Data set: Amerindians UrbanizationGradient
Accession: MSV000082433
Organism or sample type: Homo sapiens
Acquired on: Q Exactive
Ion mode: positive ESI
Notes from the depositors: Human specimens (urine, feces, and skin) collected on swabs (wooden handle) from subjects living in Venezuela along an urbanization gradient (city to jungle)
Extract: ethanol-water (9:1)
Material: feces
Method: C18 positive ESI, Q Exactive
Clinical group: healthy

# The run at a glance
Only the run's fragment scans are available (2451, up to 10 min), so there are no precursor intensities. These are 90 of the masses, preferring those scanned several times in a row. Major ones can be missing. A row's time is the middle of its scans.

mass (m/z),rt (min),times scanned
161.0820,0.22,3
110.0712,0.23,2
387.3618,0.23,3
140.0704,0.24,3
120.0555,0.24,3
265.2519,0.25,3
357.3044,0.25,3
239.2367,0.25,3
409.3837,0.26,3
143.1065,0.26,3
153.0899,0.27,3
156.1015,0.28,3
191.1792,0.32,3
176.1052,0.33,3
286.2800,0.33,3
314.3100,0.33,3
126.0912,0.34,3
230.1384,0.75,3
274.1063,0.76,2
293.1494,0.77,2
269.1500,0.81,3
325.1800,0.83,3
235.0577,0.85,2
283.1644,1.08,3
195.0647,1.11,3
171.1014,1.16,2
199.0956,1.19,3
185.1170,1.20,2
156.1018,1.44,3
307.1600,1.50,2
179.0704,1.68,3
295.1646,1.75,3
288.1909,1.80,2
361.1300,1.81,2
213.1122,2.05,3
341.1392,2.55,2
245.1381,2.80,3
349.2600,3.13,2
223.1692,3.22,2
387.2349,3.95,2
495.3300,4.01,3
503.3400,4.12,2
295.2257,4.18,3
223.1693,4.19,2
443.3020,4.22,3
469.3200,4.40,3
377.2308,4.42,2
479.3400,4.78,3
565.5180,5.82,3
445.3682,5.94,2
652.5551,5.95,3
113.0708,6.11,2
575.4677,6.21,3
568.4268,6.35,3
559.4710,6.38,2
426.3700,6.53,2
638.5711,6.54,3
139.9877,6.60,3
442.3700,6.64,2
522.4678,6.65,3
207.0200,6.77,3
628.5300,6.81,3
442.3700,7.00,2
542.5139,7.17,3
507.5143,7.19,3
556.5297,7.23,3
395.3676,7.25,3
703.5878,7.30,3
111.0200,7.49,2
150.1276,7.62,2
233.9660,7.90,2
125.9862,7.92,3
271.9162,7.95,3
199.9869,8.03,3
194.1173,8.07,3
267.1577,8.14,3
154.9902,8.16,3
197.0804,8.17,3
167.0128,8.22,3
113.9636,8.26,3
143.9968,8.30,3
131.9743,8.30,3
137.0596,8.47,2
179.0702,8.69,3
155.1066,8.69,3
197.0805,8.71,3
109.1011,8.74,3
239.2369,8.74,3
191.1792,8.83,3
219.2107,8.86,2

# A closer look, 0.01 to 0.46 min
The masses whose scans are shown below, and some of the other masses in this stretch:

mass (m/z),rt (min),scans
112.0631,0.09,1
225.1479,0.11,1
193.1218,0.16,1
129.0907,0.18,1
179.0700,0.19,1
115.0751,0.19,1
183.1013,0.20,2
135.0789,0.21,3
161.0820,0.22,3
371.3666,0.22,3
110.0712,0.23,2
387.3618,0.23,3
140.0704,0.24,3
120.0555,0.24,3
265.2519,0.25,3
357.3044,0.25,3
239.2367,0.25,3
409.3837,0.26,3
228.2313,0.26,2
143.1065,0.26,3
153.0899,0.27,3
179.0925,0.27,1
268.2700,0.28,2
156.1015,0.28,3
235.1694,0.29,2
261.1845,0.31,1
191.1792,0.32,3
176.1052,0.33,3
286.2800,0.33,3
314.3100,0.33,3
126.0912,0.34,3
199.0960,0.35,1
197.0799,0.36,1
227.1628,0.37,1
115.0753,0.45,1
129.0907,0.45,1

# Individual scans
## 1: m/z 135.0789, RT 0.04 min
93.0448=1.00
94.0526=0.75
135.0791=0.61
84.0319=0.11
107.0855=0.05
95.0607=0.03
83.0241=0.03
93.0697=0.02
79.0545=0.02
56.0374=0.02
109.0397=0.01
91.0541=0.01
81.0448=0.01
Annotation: Fragments with one fitting formula: 107.0855 C8H11+, 93.0448 C5H5N2+.

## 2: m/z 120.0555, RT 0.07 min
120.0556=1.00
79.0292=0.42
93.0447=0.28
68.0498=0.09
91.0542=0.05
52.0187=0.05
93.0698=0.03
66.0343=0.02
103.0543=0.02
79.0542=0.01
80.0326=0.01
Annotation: Ion formula C6H6N3+; adduct and structure open.
Assigned peaks: m/z 52.0187 C3H2N+ loss of C3H4N2 | m/z 66.0343 C4H4N+ loss of C2H2N2 | m/z 79.0292 C4H3N2+ loss of C2H3N | m/z 93.0447 C5H5N2+ loss of HCN | m/z 120.0556 C6H6N3+ precursor

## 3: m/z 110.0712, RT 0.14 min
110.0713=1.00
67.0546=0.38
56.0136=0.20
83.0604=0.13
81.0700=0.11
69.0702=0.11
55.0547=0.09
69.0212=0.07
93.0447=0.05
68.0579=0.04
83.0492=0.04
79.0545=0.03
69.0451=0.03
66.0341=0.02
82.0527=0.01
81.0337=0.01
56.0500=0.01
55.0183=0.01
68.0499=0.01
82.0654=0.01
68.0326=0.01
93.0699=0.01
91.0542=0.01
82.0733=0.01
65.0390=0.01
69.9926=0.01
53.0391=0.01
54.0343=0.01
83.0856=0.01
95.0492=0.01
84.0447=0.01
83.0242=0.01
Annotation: Ion C5H8N3+, likely [M+H]+ of C5H7N3; structure open.

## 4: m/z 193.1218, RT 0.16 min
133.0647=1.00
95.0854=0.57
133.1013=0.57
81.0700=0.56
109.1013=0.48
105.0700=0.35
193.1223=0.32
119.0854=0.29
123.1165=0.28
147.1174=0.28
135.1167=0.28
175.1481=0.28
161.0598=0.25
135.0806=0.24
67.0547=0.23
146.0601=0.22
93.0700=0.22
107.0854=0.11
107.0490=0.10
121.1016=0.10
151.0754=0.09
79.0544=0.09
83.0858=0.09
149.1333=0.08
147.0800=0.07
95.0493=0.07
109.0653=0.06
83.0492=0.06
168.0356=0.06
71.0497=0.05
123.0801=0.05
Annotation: Ion formula C12H17O2+; adduct and structure open.
Assigned peaks: m/z 67.0547 C5H7+ | m/z 71.0497 C4H7O+ | m/z 79.0544 C6H7+ | m/z 81.0700 C6H9+ | m/z 83.0492 C5H7O+ | m/z 83.0858 C6H11+ | m/z 93.0700 C7H9+ | m/z 95.0493 C6H7O+ loss of C6H10O | m/z 95.0854 C7H11+ loss of C5H6O2 | m/z 105.0700 C8H9+ loss of C4H8O2 | m/z 107.0490 C7H7O+ loss of C5H10O | m/z 107.0854 C8H11+ loss of C4H6O2 | m/z 109.0653 C7H9O+ loss of C5H8O | m/z 109.1013 C8H13+ loss of C4H4O2 | m/z 119.0854 C9H11+ loss of C3H6O2 | m/z 123.0801 C8H11O+ loss of C4H6O | m/z 123.1165 C9H15+ loss of C3H2O2 | m/z 133.0647 C9H9O+ loss of C3H8O | m/z 135.0806 C9H11O+ loss of C3H6O | m/z 147.0800 C10H11O+ loss of C2H6O | m/z 147.1174 C11H15+ loss of CH2O2 | m/z 149.1333 C11H17+ loss of CO2 | m/z 151.0754 C9H11O2+ loss of C3H6 | m/z 193.1223 C12H17O2+ precursor

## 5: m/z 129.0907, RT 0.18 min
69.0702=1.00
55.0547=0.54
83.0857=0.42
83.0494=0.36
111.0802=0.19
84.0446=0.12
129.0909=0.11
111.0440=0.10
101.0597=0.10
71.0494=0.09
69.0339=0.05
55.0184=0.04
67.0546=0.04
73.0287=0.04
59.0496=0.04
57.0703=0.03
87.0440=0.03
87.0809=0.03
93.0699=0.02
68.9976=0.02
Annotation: Ion C7H13O2+, likely [M+H]+ of C7H12O2; structure open.
Assigned peaks: m/z 55.0184 C3H3O+ loss of C4H10O | m/z 55.0547 C4H7+ loss of C3H6O2 | m/z 67.0546 C5H7+ loss of C2H6O2 | m/z 69.0339 C4H5O+ loss of C3H8O | m/z 69.0702 C5H9+ loss of C2H4O2 | m/z 71.0494 C4H7O+ loss of C3H6O | m/z 73.0287 C3H5O2+ loss of C4H8 | m/z 83.0494 C5H7O+ loss of C2H6O | m/z 83.0857 C6H11+ loss of CH2O2 | m/z 101.0597 C5H9O2+ loss of C2H4 | m/z 111.0802 C7H11O+ loss of H2O | m/z 129.0909 C7H13O2+ precursor

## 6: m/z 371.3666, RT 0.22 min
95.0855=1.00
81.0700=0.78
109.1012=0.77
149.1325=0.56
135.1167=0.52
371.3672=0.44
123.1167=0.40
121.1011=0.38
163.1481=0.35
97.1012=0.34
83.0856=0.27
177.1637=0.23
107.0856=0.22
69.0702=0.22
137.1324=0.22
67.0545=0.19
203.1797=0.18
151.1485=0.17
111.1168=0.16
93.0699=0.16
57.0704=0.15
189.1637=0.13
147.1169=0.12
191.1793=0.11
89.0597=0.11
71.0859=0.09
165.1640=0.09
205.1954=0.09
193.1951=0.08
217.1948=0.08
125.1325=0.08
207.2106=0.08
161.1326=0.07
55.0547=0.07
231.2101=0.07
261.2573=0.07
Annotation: Ion formula C27H47+; adduct and structure open.
Assigned peaks: m/z 55.0547 C4H7+ | m/z 57.0704 C4H9+ | m/z 67.0545 C5H7+ | m/z 69.0702 C5H9+ | m/z 71.0859 C5H11+ | m/z 81.0700 C6H9+ | m/z 83.0856 C6H11+ | m/z 93.0699 C7H9+ | m/z 95.0855 C7H11+ | m/z 97.1012 C7H13+ | m/z 107.0856 C8H11+ | m/z 109.1012 C8H13+ | m/z 111.1168 C8H15+ | m/z 123.1167 C9H15+ | m/z 125.1325 C9H17+ | m/z 137.1324 C10H17+ | m/z 147.1169 C11H15+ | m/z 149.1325 C11H17+ | m/z 151.1485 C11H19+ | m/z 161.1326 C12H17+ | m/z 163.1481 C12H19+ | m/z 165.1640 C12H21+ | m/z 177.1637 C13H21+ | m/z 189.1637 C14H21+ | m/z 191.1793 C14H23+ | m/z 193.1951 C14H25+ | m/z 203.1797 C15H23+ | m/z 205.1954 C15H25+ | m/z 207.2106 C15H27+ | m/z 217.1948 C16H25+ | m/z 231.2101 C17H27+ | m/z 261.2573 C19H33+ | m/z 371.3672 C27H47+ precursor

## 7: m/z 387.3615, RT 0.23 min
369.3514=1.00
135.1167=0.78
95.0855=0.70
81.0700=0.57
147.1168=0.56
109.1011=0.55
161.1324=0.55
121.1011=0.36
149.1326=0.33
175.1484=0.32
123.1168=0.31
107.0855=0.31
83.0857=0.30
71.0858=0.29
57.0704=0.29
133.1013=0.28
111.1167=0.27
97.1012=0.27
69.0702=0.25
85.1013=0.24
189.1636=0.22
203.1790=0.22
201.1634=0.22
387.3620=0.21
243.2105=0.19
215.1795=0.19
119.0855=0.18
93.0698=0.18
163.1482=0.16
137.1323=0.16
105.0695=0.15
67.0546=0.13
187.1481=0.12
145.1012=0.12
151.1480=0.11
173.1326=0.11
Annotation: Ion C27H47O+, likely [M+H]+ of C27H46O; structure open.
Candidates for C27H46O [M+H]+, with the chance of each: Cholestan-3-One, CC(C)CCCC(C)C1CCC2C3CCC4CC(=O)CCC4(C)C3CCC12C, p=0.17 | CC(C)CCCC(C)C1CCC2C3CCC4CC(O)CCC45CC35CCC12C, p=0.05 | not listed, p=0.78
Assigned peaks: m/z 57.0704 C4H9+ | m/z 67.0546 C5H7+ | m/z 69.0702 C5H9+ | m/z 71.0858 C5H11+ | m/z 81.0700 C6H9+ | m/z 83.0857 C6H11+ | m/z 85.1013 C6H13+ | m/z 93.0698 C7H9+ | m/z 95.0855 C7H11+ | m/z 97.1012 C7H13+ | m/z 105.0695 C8H9+ | m/z 107.0855 C8H11+ | m/z 109.1011 C8H13+ | m/z 111.1167 C8H15+ | m/z 119.0855 C9H11+ | m/z 123.1168 C9H15+ | m/z 137.1323 C10H17+ | m/z 145.1012 C11H13+ | m/z 147.1168 C11H15+ | m/z 149.1326 C11H17+ | m/z 151.1480 C11H19+ | m/z 161.1324 C12H17+ | m/z 163.1482 C12H19+ | m/z 173.1326 C13H17+ | m/z 175.1484 C13H19+ | m/z 187.1481 C14H19+ | m/z 189.1636 C14H21+ | m/z 201.1634 C15H21+ | m/z 203.1790 C15H23+ | m/z 215.1795 C16H23+ | m/z 243.2105 C18H27+ | m/z 369.3514 C27H45+ loss of H2O | m/z 387.3620 C27H47O+ precursor

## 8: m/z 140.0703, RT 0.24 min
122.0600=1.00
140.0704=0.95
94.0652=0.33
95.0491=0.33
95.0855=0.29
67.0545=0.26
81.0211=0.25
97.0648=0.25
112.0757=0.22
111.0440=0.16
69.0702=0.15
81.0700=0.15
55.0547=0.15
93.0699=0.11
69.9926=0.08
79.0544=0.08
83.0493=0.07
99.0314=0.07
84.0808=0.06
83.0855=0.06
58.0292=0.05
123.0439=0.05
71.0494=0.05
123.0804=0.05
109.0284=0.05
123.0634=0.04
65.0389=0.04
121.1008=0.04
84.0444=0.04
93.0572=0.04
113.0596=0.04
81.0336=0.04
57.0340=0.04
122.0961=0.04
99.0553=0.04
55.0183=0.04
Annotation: Ion formula C7H10NO2+; adduct and structure open.
Assigned peaks: m/z 55.0547 C4H7+ loss of C3H3NO2 | m/z 58.0292 C2H4NO+ loss of C5H6O | m/z 65.0389 C5H5+ loss of C2H5NO2 | m/z 67.0545 C5H7+ loss of C2H3NO2 | m/z 69.0702 C5H9+ loss of C2HNO2 | m/z 69.9926 C2NO2+ loss of C5H10 | m/z 71.0494 C4H7O+ loss of C3H3NO | m/z 79.0544 C6H7+ loss of CH3NO2 | m/z 81.0211 C4H3NO+• | m/z 81.0700 C6H9+ loss of CHNO2 | m/z 83.0493 C5H7O+ loss of C2H3NO | m/z 84.0444 C4H6NO+ loss of C3H4O | m/z 84.0808 C5H10N+ loss of C2O2 | m/z 94.0652 C6H8N+ loss of CH2O2 | m/z 95.0491 C6H7O+ loss of CH3NO | m/z 97.0648 C6H9O+ loss of HNCO | m/z 109.0284 C6H5O2+ loss of CH5N | m/z 111.0440 C6H7O2+ loss of CH3N | m/z 112.0757 C6H10NO+ loss of CO | m/z 113.0596 C6H9O2+ loss of HCN | m/z 122.0600 C7H8NO+ loss of H2O | m/z 123.0439 C7H7O2+ loss of NH3 | m/z 140.0704 C7H10NO2+ precursor

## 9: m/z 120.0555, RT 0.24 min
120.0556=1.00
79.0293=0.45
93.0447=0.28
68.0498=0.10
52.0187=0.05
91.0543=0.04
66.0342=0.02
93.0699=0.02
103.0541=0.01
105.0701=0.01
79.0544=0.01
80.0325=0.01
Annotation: Ion formula C6H6N3+; adduct and structure open.
Assigned peaks: m/z 52.0187 C3H2N+ loss of C3H4N2 | m/z 66.0342 C4H4N+ loss of C2H2N2 | m/z 79.0293 C4H3N2+ loss of C2H3N | m/z 93.0447 C5H5N2+ loss of HCN | m/z 120.0556 C6H6N3+ precursor

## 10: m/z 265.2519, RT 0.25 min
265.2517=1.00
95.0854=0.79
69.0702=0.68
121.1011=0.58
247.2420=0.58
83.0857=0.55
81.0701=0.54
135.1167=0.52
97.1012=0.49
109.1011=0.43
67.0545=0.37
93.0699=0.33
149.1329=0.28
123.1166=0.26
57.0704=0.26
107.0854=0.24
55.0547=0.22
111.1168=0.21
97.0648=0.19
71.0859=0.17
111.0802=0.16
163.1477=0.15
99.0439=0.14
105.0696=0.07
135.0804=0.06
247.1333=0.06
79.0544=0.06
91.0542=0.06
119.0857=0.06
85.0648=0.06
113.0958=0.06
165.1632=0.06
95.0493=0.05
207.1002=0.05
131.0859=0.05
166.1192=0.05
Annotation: Ion formula C18H33O+; adduct and structure open.
Assigned peaks: m/z 55.0547 C4H7+ | m/z 57.0704 C4H9+ | m/z 67.0545 C5H7+ | m/z 69.0702 C5H9+ | m/z 71.0859 C5H11+ | m/z 79.0544 C6H7+ | m/z 81.0701 C6H9+ | m/z 83.0857 C6H11+ | m/z 85.0648 C5H9O+ | m/z 91.0542 C7H7+ | m/z 93.0699 C7H9+ | m/z 95.0493 C6H7O+ | m/z 95.0854 C7H11+ | m/z 97.0648 C6H9O+ | m/z 97.1012 C7H13+ | m/z 105.0696 C8H9+ | m/z 107.0854 C8H11+ | m/z 109.1011 C8H13+ | m/z 111.0802 C7H11O+ | m/z 111.1168 C8H15+ | m/z 113.0958 C7H13O+ | m/z 119.0857 C9H11+ | m/z 123.1166 C9H15+ | m/z 149.1329 C11H17+ | m/z 163.1477 C12H19+ | m/z 165.1632 C12H21+ | m/z 247.2420 C18H31+ loss of H2O | m/z 265.2517 C18H33O+ precursor

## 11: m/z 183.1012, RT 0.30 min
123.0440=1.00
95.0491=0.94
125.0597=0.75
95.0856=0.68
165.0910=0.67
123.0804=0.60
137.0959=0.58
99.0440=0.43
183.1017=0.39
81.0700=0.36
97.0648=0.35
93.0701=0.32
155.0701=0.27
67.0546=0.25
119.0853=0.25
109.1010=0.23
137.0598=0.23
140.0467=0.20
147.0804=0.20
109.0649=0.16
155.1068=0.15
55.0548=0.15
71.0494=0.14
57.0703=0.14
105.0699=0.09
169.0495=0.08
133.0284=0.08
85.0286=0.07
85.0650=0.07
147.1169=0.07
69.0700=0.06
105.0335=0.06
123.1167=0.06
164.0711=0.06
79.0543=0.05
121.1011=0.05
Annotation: Ion formula C10H15O3+; adduct and structure open.
Assigned peaks: m/z 55.0548 C4H7+ | m/z 57.0703 C4H9+ | m/z 67.0546 C5H7+ | m/z 69.0700 C5H9+ | m/z 71.0494 C4H7O+ | m/z 79.0543 C6H7+ | m/z 81.0700 C6H9+ | m/z 85.0286 C4H5O2+ loss of C6H10O | m/z 85.0650 C5H9O+ loss of C5H6O2 | m/z 93.0701 C7H9+ loss of C3H6O3 | m/z 95.0491 C6H7O+ loss of C4H8O2 | m/z 95.0856 C7H11+ loss of C3H4O3 | m/z 97.0648 C6H9O+ loss of C4H6O2 | m/z 99.0440 C5H7O2+ loss of C5H8O | m/z 105.0335 C7H5O+ | m/z 105.0699 C8H9+ loss of C2H6O3 | m/z 109.0649 C7H9O+ loss of C3H6O2 | m/z 109.1010 C8H13+ loss of C2H2O3 | m/z 119.0853 C9H11+ loss of CH2O2 + H2O | m/z 123.0440 C7H7O2+ loss of C3H8O | m/z 123.0804 C8H11O+ loss of C2H4O2 | m/z 125.0597 C7H9O2+ loss of C3H6O | m/z 137.0598 C8H9O2+ loss of C2H6O | m/z 137.0959 C9H13O+ loss of CH2O2 | m/z 140.0467 C7H8O3+• | m/z 147.0804 C10H11O+ loss of 2 H2O | m/z 155.0701 C8H11O3+ loss of C2H4 | m/z 155.1068 C9H15O2+ loss of CO | m/z 165.0910 C10H13O2+ loss of H2O | m/z 183.1017 C10H15O3+ precursor

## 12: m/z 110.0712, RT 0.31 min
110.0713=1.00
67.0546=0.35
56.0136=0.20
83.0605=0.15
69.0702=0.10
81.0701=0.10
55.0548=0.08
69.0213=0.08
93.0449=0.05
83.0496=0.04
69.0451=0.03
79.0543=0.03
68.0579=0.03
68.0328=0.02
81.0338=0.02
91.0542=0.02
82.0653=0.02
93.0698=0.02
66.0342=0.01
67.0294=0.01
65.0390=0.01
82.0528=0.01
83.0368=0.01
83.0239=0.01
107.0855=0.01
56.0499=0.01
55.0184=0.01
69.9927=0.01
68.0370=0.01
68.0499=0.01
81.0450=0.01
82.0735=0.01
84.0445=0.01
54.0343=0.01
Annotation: Ion C5H8N3+, likely [M+H]+ of C5H7N3; structure open.

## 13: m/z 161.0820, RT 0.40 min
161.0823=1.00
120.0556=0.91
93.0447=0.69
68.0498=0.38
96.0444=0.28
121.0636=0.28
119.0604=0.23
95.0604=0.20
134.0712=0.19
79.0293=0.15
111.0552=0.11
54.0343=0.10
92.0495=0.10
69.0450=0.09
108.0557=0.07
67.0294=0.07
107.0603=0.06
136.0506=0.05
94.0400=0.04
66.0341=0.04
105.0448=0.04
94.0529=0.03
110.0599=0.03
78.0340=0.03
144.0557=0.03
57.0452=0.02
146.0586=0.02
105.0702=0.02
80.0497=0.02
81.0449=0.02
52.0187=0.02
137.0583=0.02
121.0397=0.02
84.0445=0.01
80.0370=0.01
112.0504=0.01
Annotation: Ion formula C8H9N4+; adduct and structure open.
Assigned peaks: m/z 54.0343 C3H4N+ | m/z 66.0341 C4H4N+ loss of C4H5N3 | m/z 67.0294 C3H3N2+ loss of C5H6N2 | m/z 68.0498 C4H6N+ loss of C4H3N3 | m/z 69.0450 C3H5N2+ loss of C5H4N2 | m/z 79.0293 C4H3N2+ loss of C4H6N2 | m/z 92.0495 C6H6N+ loss of C2H3N3 | m/z 93.0447 C5H5N2+ loss of C3H4N2 | m/z 94.0400 C4H4N3+ loss of C4H5N | m/z 95.0604 C5H7N2+ loss of C3H2N2 | m/z 105.0448 C6H5N2+ loss of C2H4N2 | m/z 107.0603 C6H7N2+ loss of C2H2N2 | m/z 108.0557 C5H6N3+ loss of C3H3N | m/z 119.0604 C7H7N2+ loss of CH2N2 | m/z 120.0556 C6H6N3+ loss of C2H3N | m/z 121.0636 C6H7N3+• | m/z 134.0712 C7H8N3+ loss of HCN | m/z 161.0823 C8H9N4+ precursor

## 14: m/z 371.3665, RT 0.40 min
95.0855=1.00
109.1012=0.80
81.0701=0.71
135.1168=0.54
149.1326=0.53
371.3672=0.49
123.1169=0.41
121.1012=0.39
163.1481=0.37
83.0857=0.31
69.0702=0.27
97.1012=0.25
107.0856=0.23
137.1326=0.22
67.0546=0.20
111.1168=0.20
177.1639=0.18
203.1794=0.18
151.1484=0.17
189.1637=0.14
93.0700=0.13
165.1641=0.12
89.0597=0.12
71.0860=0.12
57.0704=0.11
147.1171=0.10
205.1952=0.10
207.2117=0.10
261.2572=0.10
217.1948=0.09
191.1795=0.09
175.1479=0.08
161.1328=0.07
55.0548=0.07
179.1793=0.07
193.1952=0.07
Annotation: Ion formula C27H47+; adduct and structure open.
Assigned peaks: m/z 55.0548 C4H7+ | m/z 57.0704 C4H9+ | m/z 67.0546 C5H7+ | m/z 69.0702 C5H9+ | m/z 71.0860 C5H11+ | m/z 81.0701 C6H9+ | m/z 83.0857 C6H11+ | m/z 93.0700 C7H9+ | m/z 95.0855 C7H11+ | m/z 97.1012 C7H13+ | m/z 107.0856 C8H11+ | m/z 109.1012 C8H13+ | m/z 111.1168 C8H15+ | m/z 123.1169 C9H15+ | m/z 137.1326 C10H17+ | m/z 147.1171 C11H15+ | m/z 149.1326 C11H17+ | m/z 151.1484 C11H19+ | m/z 161.1328 C12H17+ | m/z 163.1481 C12H19+ | m/z 165.1641 C12H21+ | m/z 175.1479 C13H19+ | m/z 177.1639 C13H21+ | m/z 179.1793 C13H23+ | m/z 189.1637 C14H21+ | m/z 191.1795 C14H23+ | m/z 193.1952 C14H25+ | m/z 203.1794 C15H23+ | m/z 205.1952 C15H25+ | m/z 207.2117 C15H27+ | m/z 217.1948 C16H25+ | m/z 261.2572 C19H33+ | m/z 371.3672 C27H47+ precursor

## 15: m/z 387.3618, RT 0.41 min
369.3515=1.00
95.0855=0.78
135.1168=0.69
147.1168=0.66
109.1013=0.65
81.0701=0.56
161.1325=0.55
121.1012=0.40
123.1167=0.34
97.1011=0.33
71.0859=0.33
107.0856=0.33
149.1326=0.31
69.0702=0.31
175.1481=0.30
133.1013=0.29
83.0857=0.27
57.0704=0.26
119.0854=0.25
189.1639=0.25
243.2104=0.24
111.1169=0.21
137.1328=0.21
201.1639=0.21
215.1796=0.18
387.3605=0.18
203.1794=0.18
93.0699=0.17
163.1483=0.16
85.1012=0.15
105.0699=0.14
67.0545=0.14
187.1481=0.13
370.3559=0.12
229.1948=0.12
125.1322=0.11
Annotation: Ion C27H47O+, likely [M+H]+ of C27H46O; structure open.
Candidates for C27H46O [M+H]+, with the chance of each: Cholestan-3-One, CC(C)CCCC(C)C1CCC2C3CCC4CC(=O)CCC4(C)C3CCC12C, p=0.17 | CC(C)CCCC(C)C1CCC2C3CCC4CC(O)CCC45CC35CCC12C, p=0.05 | not listed, p=0.78
Assigned peaks: m/z 57.0704 C4H9+ | m/z 67.0545 C5H7+ | m/z 69.0702 C5H9+ | m/z 71.0859 C5H11+ | m/z 81.0701 C6H9+ | m/z 83.0857 C6H11+ | m/z 85.1012 C6H13+ | m/z 93.0699 C7H9+ | m/z 95.0855 C7H11+ | m/z 97.1011 C7H13+ | m/z 105.0699 C8H9+ | m/z 107.0856 C8H11+ | m/z 109.1013 C8H13+ | m/z 111.1169 C8H15+ | m/z 119.0854 C9H11+ | m/z 123.1167 C9H15+ | m/z 125.1322 C9H17+ | m/z 137.1328 C10H17+ | m/z 147.1168 C11H15+ | m/z 149.1326 C11H17+ | m/z 161.1325 C12H17+ | m/z 163.1483 C12H19+ | m/z 175.1481 C13H19+ | m/z 187.1481 C14H19+ | m/z 189.1639 C14H21+ | m/z 201.1639 C15H21+ | m/z 203.1794 C15H23+ | m/z 215.1796 C16H23+ | m/z 229.1948 C17H25+ | m/z 243.2104 C18H27+ | m/z 369.3515 C27H45+ loss of H2O | m/z 387.3605 C27H47O+ precursor

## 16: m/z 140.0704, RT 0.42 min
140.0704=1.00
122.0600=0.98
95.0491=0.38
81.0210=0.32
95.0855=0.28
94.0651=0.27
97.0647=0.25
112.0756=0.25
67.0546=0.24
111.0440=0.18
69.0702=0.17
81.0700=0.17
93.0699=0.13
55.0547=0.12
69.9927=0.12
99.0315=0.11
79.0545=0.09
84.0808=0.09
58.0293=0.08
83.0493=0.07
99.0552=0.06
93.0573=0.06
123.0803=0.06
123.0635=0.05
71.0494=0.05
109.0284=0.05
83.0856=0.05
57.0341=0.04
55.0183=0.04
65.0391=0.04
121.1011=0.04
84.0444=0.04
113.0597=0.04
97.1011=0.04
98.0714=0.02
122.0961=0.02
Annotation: Ion formula C7H10NO2+; adduct and structure open.
Assigned peaks: m/z 55.0183 C3H3O+ loss of C4H7NO | m/z 55.0547 C4H7+ loss of C3H3NO2 | m/z 57.0341 C3H5O+ loss of C4H5NO | m/z 58.0293 C2H4NO+ loss of C5H6O | m/z 65.0391 C5H5+ loss of C2H5NO2 | m/z 67.0546 C5H7+ loss of C2H3NO2 | m/z 69.0702 C5H9+ loss of C2HNO2 | m/z 69.9927 C2NO2+ loss of C5H10 | m/z 71.0494 C4H7O+ loss of C3H3NO | m/z 79.0545 C6H7+ loss of CH3NO2 | m/z 81.0210 C4H3NO+• | m/z 81.0700 C6H9+ loss of CHNO2 | m/z 83.0493 C5H7O+ loss of C2H3NO | m/z 84.0444 C4H6NO+ loss of C3H4O | m/z 84.0808 C5H10N+ loss of C2O2 | m/z 94.0651 C6H8N+ loss of CH2O2 | m/z 95.0491 C6H7O+ loss of CH3NO | m/z 97.0647 C6H9O+ loss of HNCO | m/z 109.0284 C6H5O2+ loss of CH5N | m/z 111.0440 C6H7O2+ loss of CH3N | m/z 112.0756 C6H10NO+ loss of CO | m/z 122.0600 C7H8NO+ loss of H2O | m/z 140.0704 C7H10NO2+ precursor

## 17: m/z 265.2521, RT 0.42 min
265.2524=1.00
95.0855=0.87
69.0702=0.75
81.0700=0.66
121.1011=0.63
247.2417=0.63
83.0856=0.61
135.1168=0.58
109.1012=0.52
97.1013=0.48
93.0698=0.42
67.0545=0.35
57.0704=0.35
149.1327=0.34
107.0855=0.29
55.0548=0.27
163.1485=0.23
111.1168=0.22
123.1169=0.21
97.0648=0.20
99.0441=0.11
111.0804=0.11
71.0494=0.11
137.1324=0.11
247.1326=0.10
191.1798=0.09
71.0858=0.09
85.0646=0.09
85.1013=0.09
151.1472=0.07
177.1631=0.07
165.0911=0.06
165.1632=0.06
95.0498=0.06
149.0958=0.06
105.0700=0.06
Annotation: Ion formula C18H33O+; adduct and structure open. Class: Fatty Acyls.
Assigned peaks: m/z 55.0548 C4H7+ | m/z 57.0704 C4H9+ | m/z 67.0545 C5H7+ | m/z 69.0702 C5H9+ | m/z 71.0494 C4H7O+ | m/z 71.0858 C5H11+ | m/z 81.0700 C6H9+ | m/z 83.0856 C6H11+ | m/z 85.0646 C5H9O+ | m/z 85.1013 C6H13+ | m/z 93.0698 C7H9+ | m/z 95.0498 C6H7O+ | m/z 95.0855 C7H11+ | m/z 97.0648 C6H9O+ | m/z 97.1013 C7H13+ | m/z 105.0700 C8H9+ | m/z 107.0855 C8H11+ | m/z 109.1012 C8H13+ | m/z 111.0804 C7H11O+ | m/z 111.1168 C8H15+ | m/z 123.1169 C9H15+ | m/z 137.1324 C10H17+ | m/z 149.1327 C11H17+ | m/z 151.1472 C11H19+ | m/z 163.1485 C12H19+ | m/z 165.1632 C12H21+ | m/z 177.1631 C13H21+ loss of C5H12O | m/z 191.1798 C14H23+ loss of C4H10O | m/z 247.2417 C18H31+ loss of H2O | m/z 265.2524 C18H33O+ precursor

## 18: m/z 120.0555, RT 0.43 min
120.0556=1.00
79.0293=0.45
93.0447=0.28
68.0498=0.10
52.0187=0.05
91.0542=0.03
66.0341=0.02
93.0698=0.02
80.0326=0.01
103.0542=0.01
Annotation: Ion formula C6H6N3+; adduct and structure open.
Assigned peaks: m/z 52.0187 C3H2N+ loss of C3H4N2 | m/z 66.0341 C4H4N+ loss of C2H2N2 | m/z 79.0293 C4H3N2+ loss of C2H3N | m/z 93.0447 C5H5N2+ loss of HCN | m/z 120.0556 C6H6N3+ precursor

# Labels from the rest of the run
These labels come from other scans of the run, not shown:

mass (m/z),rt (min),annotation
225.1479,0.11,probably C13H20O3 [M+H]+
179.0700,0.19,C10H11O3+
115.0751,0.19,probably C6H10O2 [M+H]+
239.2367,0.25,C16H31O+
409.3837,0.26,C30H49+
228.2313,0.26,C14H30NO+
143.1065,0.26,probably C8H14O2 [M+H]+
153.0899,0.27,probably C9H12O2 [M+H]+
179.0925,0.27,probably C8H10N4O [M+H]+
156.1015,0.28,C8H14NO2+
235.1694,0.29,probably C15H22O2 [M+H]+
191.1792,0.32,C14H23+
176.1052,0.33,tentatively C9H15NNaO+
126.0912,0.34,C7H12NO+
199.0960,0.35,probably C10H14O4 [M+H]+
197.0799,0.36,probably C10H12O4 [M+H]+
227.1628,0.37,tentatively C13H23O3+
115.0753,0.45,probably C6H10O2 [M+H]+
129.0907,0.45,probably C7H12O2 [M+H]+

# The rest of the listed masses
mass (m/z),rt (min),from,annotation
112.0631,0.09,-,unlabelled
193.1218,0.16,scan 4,C12H17O2+
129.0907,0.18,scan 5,probably C7H12O2 [M+H]+
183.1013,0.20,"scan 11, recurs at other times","C10H15O3+ (perhaps background, or a peak's tail)"
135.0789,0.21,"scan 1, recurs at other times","unlabelled (perhaps background, or a peak's tail)"
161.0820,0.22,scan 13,C8H9N4+
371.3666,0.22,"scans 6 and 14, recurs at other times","C27H47+ (perhaps background, or a peak's tail)"
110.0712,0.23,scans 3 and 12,probably C5H7N3 [M+H]+
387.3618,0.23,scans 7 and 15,probably C27H46O [M+H]+
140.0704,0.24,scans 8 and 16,C7H10NO2+
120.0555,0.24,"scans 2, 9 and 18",C6H6N3+
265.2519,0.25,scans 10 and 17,C18H33O+
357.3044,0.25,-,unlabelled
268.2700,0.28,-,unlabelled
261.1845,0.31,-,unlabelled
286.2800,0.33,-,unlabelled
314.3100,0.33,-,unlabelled